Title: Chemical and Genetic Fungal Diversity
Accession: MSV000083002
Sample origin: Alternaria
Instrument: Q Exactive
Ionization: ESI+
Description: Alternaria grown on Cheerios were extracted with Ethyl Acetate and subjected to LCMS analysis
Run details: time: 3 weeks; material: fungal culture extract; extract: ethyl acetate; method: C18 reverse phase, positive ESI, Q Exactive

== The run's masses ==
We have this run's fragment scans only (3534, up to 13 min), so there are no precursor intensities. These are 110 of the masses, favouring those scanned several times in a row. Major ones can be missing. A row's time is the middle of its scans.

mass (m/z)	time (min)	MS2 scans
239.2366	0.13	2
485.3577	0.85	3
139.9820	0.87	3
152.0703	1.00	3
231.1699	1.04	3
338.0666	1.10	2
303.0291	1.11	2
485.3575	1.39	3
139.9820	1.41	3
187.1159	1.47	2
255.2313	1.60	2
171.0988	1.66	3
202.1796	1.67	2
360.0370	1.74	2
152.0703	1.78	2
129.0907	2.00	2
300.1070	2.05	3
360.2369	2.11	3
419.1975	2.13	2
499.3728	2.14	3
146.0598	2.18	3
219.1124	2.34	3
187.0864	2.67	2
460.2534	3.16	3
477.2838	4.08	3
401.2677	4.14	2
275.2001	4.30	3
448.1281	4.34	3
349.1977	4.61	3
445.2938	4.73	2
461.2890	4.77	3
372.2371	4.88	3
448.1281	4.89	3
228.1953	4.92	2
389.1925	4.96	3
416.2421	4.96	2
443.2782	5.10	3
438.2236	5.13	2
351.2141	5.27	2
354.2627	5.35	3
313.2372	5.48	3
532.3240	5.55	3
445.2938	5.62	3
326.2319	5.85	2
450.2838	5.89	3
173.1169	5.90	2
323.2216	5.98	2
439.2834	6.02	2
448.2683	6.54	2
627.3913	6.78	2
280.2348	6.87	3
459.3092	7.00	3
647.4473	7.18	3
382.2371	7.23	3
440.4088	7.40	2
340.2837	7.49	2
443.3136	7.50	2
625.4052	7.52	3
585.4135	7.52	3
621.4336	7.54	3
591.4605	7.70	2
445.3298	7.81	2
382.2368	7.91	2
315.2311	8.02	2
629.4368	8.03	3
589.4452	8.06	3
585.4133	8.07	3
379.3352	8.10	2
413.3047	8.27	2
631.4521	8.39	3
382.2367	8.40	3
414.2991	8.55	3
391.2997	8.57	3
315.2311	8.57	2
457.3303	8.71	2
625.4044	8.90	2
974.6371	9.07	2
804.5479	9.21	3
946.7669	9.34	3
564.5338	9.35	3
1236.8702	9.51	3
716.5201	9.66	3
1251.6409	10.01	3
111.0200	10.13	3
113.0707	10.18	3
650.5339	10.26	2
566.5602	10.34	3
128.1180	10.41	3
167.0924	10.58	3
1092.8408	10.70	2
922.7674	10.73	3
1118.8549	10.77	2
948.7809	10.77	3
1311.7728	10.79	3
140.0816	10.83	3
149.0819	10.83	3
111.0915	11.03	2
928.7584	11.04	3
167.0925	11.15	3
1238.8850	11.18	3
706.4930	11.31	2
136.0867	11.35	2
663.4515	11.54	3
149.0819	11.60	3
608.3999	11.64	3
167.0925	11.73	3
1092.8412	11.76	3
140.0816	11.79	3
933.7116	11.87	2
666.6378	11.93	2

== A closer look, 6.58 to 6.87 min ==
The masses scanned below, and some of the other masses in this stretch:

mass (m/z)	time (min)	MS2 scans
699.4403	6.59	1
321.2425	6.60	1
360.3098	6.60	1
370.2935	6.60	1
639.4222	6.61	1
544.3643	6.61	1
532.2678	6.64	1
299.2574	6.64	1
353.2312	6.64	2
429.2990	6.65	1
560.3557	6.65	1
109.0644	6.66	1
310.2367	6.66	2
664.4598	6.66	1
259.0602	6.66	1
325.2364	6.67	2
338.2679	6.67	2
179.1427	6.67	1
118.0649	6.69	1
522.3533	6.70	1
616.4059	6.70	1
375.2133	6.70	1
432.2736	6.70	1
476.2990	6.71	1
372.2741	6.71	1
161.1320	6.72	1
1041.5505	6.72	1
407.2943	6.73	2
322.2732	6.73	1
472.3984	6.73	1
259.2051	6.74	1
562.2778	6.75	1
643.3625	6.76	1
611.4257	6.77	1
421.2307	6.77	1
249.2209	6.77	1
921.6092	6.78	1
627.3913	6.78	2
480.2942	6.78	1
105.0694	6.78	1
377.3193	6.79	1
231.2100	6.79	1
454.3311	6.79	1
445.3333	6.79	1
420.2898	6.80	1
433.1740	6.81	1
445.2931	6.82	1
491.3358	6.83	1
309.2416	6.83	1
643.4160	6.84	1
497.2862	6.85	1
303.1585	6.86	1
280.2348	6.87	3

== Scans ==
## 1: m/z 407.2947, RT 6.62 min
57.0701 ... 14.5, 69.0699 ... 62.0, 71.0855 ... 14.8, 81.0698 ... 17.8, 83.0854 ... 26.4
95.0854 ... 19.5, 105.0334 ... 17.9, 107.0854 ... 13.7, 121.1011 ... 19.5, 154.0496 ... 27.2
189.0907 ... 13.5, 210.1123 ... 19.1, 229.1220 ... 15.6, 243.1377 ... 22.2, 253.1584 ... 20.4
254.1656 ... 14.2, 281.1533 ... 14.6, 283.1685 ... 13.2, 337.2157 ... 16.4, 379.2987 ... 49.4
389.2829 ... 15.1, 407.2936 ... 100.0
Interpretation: Ion formula probably C28H39O2+. Another ion of the same compound would help confirm this.
Assigned peaks: 57.0701: C4H9+; 69.0699: C5H9+; 71.0855: C5H11+; 81.0698: C6H9+; 83.0854: C6H11+; 95.0854: C7H11+; 105.0334: C7H5O+; 107.0854: C8H11+; 189.0907: C12H13O2+; 229.1220: C15H17O2+; 243.1377: C16H19O2+; 253.1584: C18H21O+; 254.1656: C18H22O+•; 281.1533: C19H21O2+; 283.1685: C19H23O2+; 337.2157: C23H29O2+ (C5H10 lost); 379.2987: C27H39O+ (CO lost); 389.2829: C28H37O+ (H2O lost); 407.2936: precursor

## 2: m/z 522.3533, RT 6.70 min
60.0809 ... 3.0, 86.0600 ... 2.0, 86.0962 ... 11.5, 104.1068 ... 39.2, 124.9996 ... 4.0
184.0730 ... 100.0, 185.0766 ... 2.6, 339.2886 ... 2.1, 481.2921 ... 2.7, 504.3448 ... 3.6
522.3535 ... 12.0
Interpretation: LPC 18:1, C26H52NO7P, [M+H]+; lysophosphatidylcholine by its class-specific fragments. Double-bond position and branching are not determined.
Assigned peaks: 86.0962: C5H12N+; 104.1068: C5H14NO+; 184.0730: C5H15NO4P+; 522.3535: precursor

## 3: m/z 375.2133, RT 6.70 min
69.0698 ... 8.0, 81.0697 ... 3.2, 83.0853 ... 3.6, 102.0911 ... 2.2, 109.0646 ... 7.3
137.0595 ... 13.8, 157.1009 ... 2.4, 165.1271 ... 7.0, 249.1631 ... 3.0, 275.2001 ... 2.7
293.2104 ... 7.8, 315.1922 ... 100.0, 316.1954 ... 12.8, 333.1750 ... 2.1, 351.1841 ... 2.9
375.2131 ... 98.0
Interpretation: Likely formula C20H32O5 ([M+Na]+, ion C20H32NaO5+).
Ranked candidates for C20H32O5 [M+Na]+: CC(=O)OC1C(O)C2C(C)(C)CCCC2(C)C2C(=O)CC(C)OC12C 10%; 4-O-acetyl hygrophorone C12, CCCCCCCCCCCCC(=O)C1(O)C(=O)C=CC1OC(C)=O 5%; not listed 85%
Assigned peaks: 69.0698: C5H9+; 109.0646: C7H9O+; 137.0595: C8H9O2+; 165.1271: C11H17O+; 293.2104: C18H29O3+ (C2H3NaO2 lost); 315.1922: C18H28NaO3+ (C2H4O2 lost); 375.2131: precursor

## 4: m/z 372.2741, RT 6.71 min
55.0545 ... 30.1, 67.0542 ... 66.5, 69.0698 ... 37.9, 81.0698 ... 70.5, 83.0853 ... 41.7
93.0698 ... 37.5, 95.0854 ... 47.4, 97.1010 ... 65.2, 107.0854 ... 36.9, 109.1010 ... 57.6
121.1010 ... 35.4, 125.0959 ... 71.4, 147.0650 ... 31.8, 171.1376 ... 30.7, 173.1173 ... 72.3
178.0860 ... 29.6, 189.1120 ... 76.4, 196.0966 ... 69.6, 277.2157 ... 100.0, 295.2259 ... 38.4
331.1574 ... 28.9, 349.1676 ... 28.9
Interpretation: Ion formula C20H38NO5+; adduct and structure open.
Assigned peaks: 55.0545: C4H7+; 67.0542: C5H7+; 69.0698: C5H9+; 81.0698: C6H9+; 83.0853: C6H11+; 93.0698: C7H9+; 95.0854: C7H11+; 97.1010: C7H13+; 107.0854: C8H11+; 109.1010: C8H13+; 125.0959: C8H13O+; 147.0650: C6H11O4+; 171.1376: C10H19O2+; 173.1173: C9H17O3+; 178.0860: C10H12NO2+; 189.1120: C9H17O4+; 196.0966: C10H14NO3+; 277.2157: C18H29O2+; 295.2259: C18H31O3+ (C2H7NO2 lost)

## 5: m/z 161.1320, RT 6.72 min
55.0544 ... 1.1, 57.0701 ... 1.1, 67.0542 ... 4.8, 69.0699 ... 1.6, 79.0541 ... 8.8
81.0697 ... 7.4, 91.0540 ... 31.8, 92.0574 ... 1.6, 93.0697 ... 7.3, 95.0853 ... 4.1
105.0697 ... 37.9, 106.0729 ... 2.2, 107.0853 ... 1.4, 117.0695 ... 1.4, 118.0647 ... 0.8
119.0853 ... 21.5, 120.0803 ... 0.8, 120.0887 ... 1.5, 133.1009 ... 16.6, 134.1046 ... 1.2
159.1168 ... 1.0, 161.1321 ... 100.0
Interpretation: Ion formula C12H17+; adduct and structure open.
Assigned peaks: 67.0542: C5H7+ (C7H10 lost); 69.0699: C5H9+ (C7H8 lost); 79.0541: C6H7+ (C6H10 lost); 81.0697: C6H9+ (C6H8 lost); 91.0540: C7H7+ (C5H10 lost); 93.0697: C7H9+ (C5H8 lost); 95.0853: C7H11+ (C5H6 lost); 105.0697: C8H9+ (C4H8 lost); 119.0853: C9H11+ (C3H6 lost); 133.1009: C10H13+ (C2H4 lost); 161.1321: precursor

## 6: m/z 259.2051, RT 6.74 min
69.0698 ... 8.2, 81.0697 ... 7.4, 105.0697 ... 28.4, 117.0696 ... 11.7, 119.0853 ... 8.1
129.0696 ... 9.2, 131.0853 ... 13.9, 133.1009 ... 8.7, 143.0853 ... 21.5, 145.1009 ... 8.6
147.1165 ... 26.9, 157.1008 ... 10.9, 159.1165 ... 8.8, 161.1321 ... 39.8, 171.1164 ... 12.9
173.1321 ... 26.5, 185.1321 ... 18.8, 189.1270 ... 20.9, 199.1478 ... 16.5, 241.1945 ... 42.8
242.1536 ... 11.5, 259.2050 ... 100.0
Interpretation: Ion formula C18H27O+; adduct and structure open. Class: Fatty Acyls.
Assigned peaks: 69.0698: C5H9+; 81.0697: C6H9+; 105.0697: C8H9+; 117.0696: C9H9+; 119.0853: C9H11+; 129.0696: C10H9+; 131.0853: C10H11+; 133.1009: C10H13+; 143.0853: C11H11+; 145.1009: C11H13+; 147.1165: C11H15+; 157.1008: C12H13+; 159.1165: C12H15+; 161.1321: C12H17+ (C6H10O lost); 171.1164: C13H15+ (C5H12O lost); 173.1321: C13H17+ (C5H10O lost); 185.1321: C14H17+ (C4H10O lost); 189.1270: C13H17O+ (C5H10 lost); 199.1478: C15H19+ (C3H8O lost); 241.1945: C18H25+ (H2O lost); 259.2050: precursor

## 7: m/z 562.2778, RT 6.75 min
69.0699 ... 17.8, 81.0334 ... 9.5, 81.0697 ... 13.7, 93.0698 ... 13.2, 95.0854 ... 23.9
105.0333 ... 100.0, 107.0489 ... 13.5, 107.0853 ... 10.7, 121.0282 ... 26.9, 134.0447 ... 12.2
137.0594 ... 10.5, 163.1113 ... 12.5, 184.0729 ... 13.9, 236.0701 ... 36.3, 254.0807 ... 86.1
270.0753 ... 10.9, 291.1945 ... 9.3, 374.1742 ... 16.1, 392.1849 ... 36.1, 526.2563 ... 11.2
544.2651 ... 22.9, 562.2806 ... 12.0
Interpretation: Tentative formulas, best first: C33H40NO7+ 0.81. Assuming C33H40NO7+: fragments: 526.2563 C33H36NO5+, 392.1849 C24H26NO4+, 374.1742 C24H24NO3+, 291.1945 C18H27O3+, 270.0753 C15H12NO4+, 254.0807 C15H12NO3+, 236.0701 C15H10NO2+, 163.1113 C11H15O+, 137.0594 C8H9O2+, 134.0447 C4H8NO4+, 121.0282 C7H5O2+, 107.0853 C8H11+, 107.0489 C7H7O+, 105.0333 C7H5O+, 95.0854 C7H11+, 93.0698 C7H9+, 81.0697 C6H9+, 81.0334 C5H5O+, 69.0699 C5H9+. Mass differences fit 2 H2O to 526.2563.

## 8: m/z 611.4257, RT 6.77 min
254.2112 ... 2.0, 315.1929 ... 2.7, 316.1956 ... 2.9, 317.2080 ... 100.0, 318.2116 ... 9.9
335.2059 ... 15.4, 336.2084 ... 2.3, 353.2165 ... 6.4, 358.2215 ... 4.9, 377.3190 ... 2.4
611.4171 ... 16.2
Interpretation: A weak lead: FA 18:3;O, C18H30O3, [2M+Na]+. Another ion of the same compound would help confirm this.
Assigned peaks: 317.2080: C18H30NaO3+

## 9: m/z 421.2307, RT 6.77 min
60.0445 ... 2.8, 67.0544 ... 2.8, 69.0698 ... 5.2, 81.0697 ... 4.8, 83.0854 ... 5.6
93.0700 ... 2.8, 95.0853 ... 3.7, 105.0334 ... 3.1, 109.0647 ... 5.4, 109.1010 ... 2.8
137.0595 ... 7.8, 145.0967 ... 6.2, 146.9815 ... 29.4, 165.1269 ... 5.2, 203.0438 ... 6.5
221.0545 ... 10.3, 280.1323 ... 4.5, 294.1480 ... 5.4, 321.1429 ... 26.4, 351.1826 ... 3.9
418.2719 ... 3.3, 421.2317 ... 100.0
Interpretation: Tentatively Tri(butoxyethyl)phosphate, CCCCOCCOP(=O)(OCCOCCCC)OCCOCCCC (C18H39O7P, [M+Na]+).
Ranked candidates for C18H39O7P [M+Na]+: Tri(butoxyethyl)phosphate, CCCCOCCOP(=O)(OCCOCCCC)OCCOCCCC 58%; not listed 42%
Assigned peaks: 67.0544: C5H7+; 69.0698: C5H9+; 81.0697: C6H9+; 83.0854: C6H11+; 93.0700: C7H9+; 95.0853: C7H11+; 105.0334: C7H5O+; 109.0647: C7H9O+; 109.1010: C8H13+; 137.0595: C8H9O2+; 146.9815: C2H5NaO4P+; 165.1269: C11H17O+; 203.0438: C6H13NaO4P+; 221.0545: C6H15NaO5P+; 321.1429: C12H27NaO6P+; 421.2317: precursor

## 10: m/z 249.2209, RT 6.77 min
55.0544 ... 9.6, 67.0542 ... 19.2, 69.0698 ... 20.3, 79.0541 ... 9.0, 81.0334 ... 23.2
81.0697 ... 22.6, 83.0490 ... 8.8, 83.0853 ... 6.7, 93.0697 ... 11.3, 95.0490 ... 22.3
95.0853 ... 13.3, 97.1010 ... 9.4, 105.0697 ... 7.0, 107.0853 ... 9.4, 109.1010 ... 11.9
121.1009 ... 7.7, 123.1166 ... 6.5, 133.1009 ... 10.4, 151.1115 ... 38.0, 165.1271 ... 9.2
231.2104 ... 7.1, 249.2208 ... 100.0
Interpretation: Ion formula C17H29O+; adduct and structure open.
Assigned peaks: 55.0544: C4H7+; 67.0542: C5H7+; 69.0698: C5H9+; 79.0541: C6H7+; 81.0334: C5H5O+; 81.0697: C6H9+; 83.0490: C5H7O+; 83.0853: C6H11+; 93.0697: C7H9+; 95.0490: C6H7O+; 95.0853: C7H11+; 97.1010: C7H13+; 105.0697: C8H9+; 107.0853: C8H11+; 109.1010: C8H13+; 123.1166: C9H15+; 133.1009: C10H13+; 151.1115: C10H15O+ (C7H14 lost); 165.1271: C11H17O+ (C6H12 lost); 231.2104: C17H27+ (H2O lost); 249.2208: precursor

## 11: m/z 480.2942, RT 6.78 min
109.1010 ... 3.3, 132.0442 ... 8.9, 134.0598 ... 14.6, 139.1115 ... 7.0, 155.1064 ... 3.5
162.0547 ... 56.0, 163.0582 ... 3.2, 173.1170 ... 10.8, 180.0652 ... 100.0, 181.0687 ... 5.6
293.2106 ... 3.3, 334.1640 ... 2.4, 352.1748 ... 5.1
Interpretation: Likely formula C26H41NO7 ([M+H]+, ion C26H42NO7+).
Assigned peaks: 132.0442: C8H6NO+; 134.0598: C8H8NO+; 139.1115: C9H15O+; 162.0547: C9H8NO2+; 173.1170: C9H17O3+; 180.0652: C9H10NO3+; 352.1748: C18H26NO6+

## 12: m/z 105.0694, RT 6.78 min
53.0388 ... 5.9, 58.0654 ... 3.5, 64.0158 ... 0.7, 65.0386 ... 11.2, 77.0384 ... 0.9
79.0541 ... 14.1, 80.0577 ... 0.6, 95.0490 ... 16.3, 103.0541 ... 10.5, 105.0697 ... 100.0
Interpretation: Ion formula C8H9+; adduct and structure open.
Ranked candidates for C8H10O [M+H-H2O]+: 2-Phenylethanol, OCCc1ccccc1 31%; 1-Phenylethanol, CC(O)c1ccccc1 7%; 4-Ethylphenol, CCc1ccc(O)cc1 6%; not listed 56%
Assigned peaks: 53.0388: C4H5+ (C4H4 lost); 65.0386: C5H5+ (C3H4 lost); 77.0384: C6H5+ (C2H4 lost); 79.0541: C6H7+ (C2H2 lost); 105.0697: precursor

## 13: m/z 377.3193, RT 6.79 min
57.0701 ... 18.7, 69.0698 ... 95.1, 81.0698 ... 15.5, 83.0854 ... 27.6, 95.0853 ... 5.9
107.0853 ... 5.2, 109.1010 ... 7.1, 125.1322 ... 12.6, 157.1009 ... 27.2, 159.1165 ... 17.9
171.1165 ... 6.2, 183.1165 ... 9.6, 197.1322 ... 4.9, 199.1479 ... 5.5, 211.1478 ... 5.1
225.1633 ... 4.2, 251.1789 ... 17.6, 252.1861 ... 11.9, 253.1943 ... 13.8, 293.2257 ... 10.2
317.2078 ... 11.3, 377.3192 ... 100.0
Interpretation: Ion formula C28H41+; adduct and structure open. Class: Steroids and steroid derivatives.
Assigned peaks: 57.0701: C4H9+; 69.0698: C5H9+; 81.0698: C6H9+; 83.0854: C6H11+; 95.0853: C7H11+; 107.0853: C8H11+; 109.1010: C8H13+; 125.1322: C9H17+; 157.1009: C12H13+; 159.1165: C12H15+; 171.1165: C13H15+; 183.1165: C14H15+; 197.1322: C15H17+; 199.1479: C15H19+; 211.1478: C16H19+; 225.1633: C17H21+; 251.1789: C19H23+; 252.1861: C19H24+•; 253.1943: C19H25+; 293.2257: C22H29+ (C6H12 lost); 377.3192: precursor

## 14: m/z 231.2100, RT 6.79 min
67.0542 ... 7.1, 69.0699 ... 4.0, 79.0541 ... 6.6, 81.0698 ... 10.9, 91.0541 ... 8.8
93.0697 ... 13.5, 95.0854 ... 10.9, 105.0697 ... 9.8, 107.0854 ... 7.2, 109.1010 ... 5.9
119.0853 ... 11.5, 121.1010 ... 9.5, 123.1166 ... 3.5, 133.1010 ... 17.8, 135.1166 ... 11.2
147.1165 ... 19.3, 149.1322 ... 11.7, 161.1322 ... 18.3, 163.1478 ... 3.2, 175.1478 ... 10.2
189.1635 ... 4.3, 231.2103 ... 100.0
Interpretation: Ion formula C17H27+; adduct and structure open.
Assigned peaks: 67.0542: C5H7+; 69.0699: C5H9+; 79.0541: C6H7+; 81.0698: C6H9+; 91.0541: C7H7+; 93.0697: C7H9+; 95.0854: C7H11+; 105.0697: C8H9+; 107.0854: C8H11+; 109.1010: C8H13+; 119.0853: C9H11+; 123.1166: C9H15+; 133.1010: C10H13+ (C7H14 lost); 135.1166: C10H15+ (C7H12 lost); 147.1165: C11H15+ (C6H12 lost); 149.1322: C11H17+ (C6H10 lost); 161.1322: C12H17+ (C5H10 lost); 163.1478: C12H19+ (C5H8 lost); 175.1478: C13H19+ (C4H8 lost); 189.1635: C14H21+ (C3H6 lost); 231.2103: precursor

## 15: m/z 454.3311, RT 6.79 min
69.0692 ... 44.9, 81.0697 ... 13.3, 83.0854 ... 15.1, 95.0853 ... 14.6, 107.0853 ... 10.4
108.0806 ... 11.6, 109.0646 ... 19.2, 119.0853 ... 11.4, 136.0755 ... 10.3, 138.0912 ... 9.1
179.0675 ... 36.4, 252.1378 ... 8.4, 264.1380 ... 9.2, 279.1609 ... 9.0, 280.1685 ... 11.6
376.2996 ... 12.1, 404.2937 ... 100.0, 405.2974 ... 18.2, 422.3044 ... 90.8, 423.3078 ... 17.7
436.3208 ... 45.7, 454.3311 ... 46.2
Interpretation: The ion is best explained as C29H44NO3+.
Assigned peaks: 69.0692: C5H9+; 81.0697: C6H9+; 83.0854: C6H11+; 95.0853: C7H11+; 107.0853: C8H11+; 108.0806: C7H10N+; 109.0646: C7H9O+; 119.0853: C9H11+; 136.0755: C8H10NO+; 138.0912: C8H12NO+; 252.1378: C17H18NO+; 280.1685: C19H22NO+; 376.2996: C27H38N+ (C2H6O3 lost); 404.2937: C28H38NO+; 422.3044: C28H40NO2+ (CH4O lost); 436.3208: C29H42NO2+ (H2O lost); 454.3311: precursor

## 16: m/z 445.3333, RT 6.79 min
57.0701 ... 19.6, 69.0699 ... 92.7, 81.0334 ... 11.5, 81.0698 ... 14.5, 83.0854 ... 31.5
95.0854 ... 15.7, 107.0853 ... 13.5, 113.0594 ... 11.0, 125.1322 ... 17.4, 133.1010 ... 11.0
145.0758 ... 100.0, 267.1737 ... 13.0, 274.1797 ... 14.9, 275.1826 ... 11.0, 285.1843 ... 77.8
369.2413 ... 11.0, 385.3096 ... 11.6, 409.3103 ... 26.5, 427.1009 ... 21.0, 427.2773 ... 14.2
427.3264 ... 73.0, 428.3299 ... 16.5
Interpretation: By mass alone: 145.0758 C9H9N2+, 133.1010 C10H13+, 125.1322 C9H17+, 113.0594 C6H9O2+, 107.0853 C8H11+, 95.0854 C7H11+, 83.0854 C6H11+, 81.0698 C6H9+, 81.0334 C5H5O+, 69.0699 C5H9+, 57.0701 C4H9+.

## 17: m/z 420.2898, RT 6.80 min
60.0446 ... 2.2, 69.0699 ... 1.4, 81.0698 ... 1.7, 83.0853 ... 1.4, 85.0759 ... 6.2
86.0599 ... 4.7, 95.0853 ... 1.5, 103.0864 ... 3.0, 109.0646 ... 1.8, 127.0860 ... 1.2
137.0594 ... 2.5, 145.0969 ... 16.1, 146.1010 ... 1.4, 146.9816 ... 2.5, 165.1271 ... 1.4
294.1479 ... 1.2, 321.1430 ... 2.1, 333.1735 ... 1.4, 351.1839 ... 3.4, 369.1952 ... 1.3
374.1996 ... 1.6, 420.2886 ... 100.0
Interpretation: By mass alone: 165.1271 C11H17O+, 145.0969 C6H13N2O2+, 127.0860 C6H11N2O+, 109.0646 C7H9O+, 103.0864 C4H11N2O+, 95.0853 C7H11+, 86.0599 C4H8NO+, 85.0759 C4H9N2+, 83.0853 C6H11+, 81.0698 C6H9+, 69.0699 C5H9+, 60.0446 C2H6NO+.

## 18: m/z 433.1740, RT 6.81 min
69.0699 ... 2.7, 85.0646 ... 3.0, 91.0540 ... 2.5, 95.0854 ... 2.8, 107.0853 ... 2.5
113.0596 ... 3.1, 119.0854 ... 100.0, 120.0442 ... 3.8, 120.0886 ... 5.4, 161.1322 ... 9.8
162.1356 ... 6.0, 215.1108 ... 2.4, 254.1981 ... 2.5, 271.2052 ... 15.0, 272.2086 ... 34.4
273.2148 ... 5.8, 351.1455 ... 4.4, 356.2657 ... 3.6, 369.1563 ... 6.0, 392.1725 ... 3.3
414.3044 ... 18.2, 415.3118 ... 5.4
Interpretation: By mass alone: 161.1322 C12H17+, 119.0854 C9H11+.

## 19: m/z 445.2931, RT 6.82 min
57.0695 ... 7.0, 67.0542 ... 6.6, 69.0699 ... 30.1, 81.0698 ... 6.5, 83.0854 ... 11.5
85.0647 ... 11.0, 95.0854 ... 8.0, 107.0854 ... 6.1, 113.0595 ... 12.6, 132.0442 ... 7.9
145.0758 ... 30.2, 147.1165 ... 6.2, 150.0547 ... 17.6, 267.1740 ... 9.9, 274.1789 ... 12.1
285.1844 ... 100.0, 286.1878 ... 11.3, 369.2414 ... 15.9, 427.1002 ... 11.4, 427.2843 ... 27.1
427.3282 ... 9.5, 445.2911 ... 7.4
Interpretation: Likely formula C27H40O5 ([M+H]+, ion C27H41O5+). This scan alone may not settle the call.
Assigned peaks: 57.0695: C4H9+; 67.0542: C5H7+; 69.0699: C5H9+; 81.0698: C6H9+; 83.0854: C6H11+; 85.0647: C5H9O+; 95.0854: C7H11+; 107.0854: C8H11+; 113.0595: C6H9O2+; 147.1165: C11H15+; 267.1740: C19H23O+; 285.1844: C19H25O2+; 369.2414: C24H33O3+ (C3H8O2 lost); 427.2843: C27H39O4+ (H2O lost); 445.2911: precursor

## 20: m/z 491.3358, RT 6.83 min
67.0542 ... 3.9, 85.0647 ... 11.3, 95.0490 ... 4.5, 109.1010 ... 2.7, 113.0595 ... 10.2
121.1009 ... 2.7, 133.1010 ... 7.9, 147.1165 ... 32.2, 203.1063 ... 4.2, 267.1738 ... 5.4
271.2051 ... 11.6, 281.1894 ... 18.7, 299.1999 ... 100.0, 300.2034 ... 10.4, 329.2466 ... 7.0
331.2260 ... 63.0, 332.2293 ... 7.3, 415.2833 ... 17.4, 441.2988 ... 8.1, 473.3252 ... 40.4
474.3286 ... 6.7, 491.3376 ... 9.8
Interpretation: Ion formula C29H47O6+; adduct and structure open.
Assigned peaks: 85.0647: C5H9O+; 95.0490: C6H7O+; 113.0595: C6H9O2+; 133.1010: C10H13+; 147.1165: C11H15+; 203.1063: C13H15O2+; 267.1738: C19H23O+; 271.2051: C19H27O+; 299.1999: C20H27O2+; 329.2466: C22H33O2+; 331.2260: C21H31O3+; 415.2833: C26H39O4+ (C3H8O2 lost); 441.2988: C28H41O4+; 473.3252: C29H45O5+ (H2O lost); 491.3376: precursor

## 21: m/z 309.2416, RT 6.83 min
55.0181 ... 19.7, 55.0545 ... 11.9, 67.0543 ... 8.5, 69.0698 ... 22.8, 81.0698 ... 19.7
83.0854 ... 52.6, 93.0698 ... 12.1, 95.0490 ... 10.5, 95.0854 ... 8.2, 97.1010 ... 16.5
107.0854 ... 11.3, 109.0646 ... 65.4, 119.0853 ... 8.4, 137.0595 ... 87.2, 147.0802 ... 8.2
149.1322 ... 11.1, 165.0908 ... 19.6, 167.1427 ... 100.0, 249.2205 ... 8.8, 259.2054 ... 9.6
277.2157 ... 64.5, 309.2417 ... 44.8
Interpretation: Ion formula C19H33O3+; adduct and structure open.
Assigned peaks: 55.0181: C3H3O+; 55.0545: C4H7+; 67.0543: C5H7+; 69.0698: C5H9+; 81.0698: C6H9+; 83.0854: C6H11+; 93.0698: C7H9+; 95.0490: C6H7O+; 95.0854: C7H11+; 97.1010: C7H13+; 107.0854: C8H11+; 109.0646: C7H9O+; 119.0853: C9H11+; 137.0595: C8H9O2+; 147.0802: C10H11O+; 149.1322: C11H17+; 165.0908: C10H13O2+; 167.1427: C11H19O+; 249.2205: C17H29O+ (C2H4O2 lost); 259.2054: C18H27O+; 277.2157: C18H29O2+ (CH4O lost); 309.2417: precursor

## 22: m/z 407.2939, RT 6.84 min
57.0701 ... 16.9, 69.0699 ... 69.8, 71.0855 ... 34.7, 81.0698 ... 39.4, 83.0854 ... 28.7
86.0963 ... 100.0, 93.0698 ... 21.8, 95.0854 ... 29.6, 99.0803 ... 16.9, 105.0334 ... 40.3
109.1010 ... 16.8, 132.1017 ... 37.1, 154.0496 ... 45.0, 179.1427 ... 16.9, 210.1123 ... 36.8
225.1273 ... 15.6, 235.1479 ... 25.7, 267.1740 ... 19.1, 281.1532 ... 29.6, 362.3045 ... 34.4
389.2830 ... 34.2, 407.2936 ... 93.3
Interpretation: Mass differences fit H2O to 389.2830. By mass alone: 154.0496 C7H8NO3+, 132.1017 C6H14NO2+, 109.1010 C8H13+, 99.0803 C6H11O+, 95.0854 C7H11+, 93.0698 C7H9+, 86.0963 C5H12N+, 83.0854 C6H11+, 81.0698 C6H9+, 71.0855 C5H11+, 69.0699 C5H9+, 57.0701 C4H9+. Commonly read as 86.0963 (leucine or isoleucine immonium), though other structures fit.

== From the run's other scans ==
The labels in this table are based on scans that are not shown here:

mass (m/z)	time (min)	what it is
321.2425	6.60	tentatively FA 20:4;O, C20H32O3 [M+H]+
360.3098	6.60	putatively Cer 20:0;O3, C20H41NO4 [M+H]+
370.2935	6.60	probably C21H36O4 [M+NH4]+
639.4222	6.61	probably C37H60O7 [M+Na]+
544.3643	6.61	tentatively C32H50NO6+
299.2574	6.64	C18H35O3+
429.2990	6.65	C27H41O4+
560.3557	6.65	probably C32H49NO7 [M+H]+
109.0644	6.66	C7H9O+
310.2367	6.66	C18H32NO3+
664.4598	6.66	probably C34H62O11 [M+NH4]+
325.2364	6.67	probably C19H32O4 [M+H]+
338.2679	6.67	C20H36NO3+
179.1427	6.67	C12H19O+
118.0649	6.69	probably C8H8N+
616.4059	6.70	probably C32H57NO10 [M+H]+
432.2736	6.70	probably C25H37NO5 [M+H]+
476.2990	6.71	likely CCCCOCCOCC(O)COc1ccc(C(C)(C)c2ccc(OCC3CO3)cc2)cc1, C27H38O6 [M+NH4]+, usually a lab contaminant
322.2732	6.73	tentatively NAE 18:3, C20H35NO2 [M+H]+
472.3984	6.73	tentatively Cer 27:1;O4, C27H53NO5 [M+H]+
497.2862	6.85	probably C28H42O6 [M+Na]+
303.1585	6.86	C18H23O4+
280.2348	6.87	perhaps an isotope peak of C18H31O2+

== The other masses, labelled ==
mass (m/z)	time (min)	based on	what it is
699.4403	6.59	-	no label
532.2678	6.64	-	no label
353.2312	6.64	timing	probably [M+H]+ of the molecule that gives 375.2133 (C20H32O5)
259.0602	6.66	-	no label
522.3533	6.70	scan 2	LPC 18:1, C26H52NO7P [M+H]+
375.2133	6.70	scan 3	probably C20H32O5 [M+Na]+
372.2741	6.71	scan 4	C20H38NO5+
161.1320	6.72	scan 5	C12H17+
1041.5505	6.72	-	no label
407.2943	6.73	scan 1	tentatively C28H39O2+
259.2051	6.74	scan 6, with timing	probably [M+H-2H2O]+ of the molecule that gives 611.4257 (tentatively FA 18:3;O)
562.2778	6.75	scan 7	no label
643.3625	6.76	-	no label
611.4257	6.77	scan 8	tentatively FA 18:3;O, C18H30O3 [2M+Na]+
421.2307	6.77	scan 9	tentatively Tri(butoxyethyl)phosphate, C18H39O7P [M+Na]+, usually a lab contaminant
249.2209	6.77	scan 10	C17H29O+
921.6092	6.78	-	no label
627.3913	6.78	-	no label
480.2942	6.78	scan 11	probably C26H41NO7 [M+H]+
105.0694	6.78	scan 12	C8H9+
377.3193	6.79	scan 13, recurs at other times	C28H41+ (perhaps background, or a peak's tail)
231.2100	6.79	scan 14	C17H27+
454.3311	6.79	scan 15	C29H44NO3+
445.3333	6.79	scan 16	no label
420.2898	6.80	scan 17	no label
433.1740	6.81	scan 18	no label
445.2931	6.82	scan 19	probably C27H40O5 [M+H]+
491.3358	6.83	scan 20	C29H47O6+
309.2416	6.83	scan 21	C19H33O3+
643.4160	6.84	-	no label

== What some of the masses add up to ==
- At 6.70 min, 2 masses probably come from one molecule, C20H32O5: 375.2133 [M+Na]+ and 353.2312 [M+H]+.
- At 6.77 min, 2 masses probably come from one molecule, tentatively FA 18:3;O (C18H30O3): 611.4257 [2M+Na]+ and 259.2051 [M+H-2H2O]+.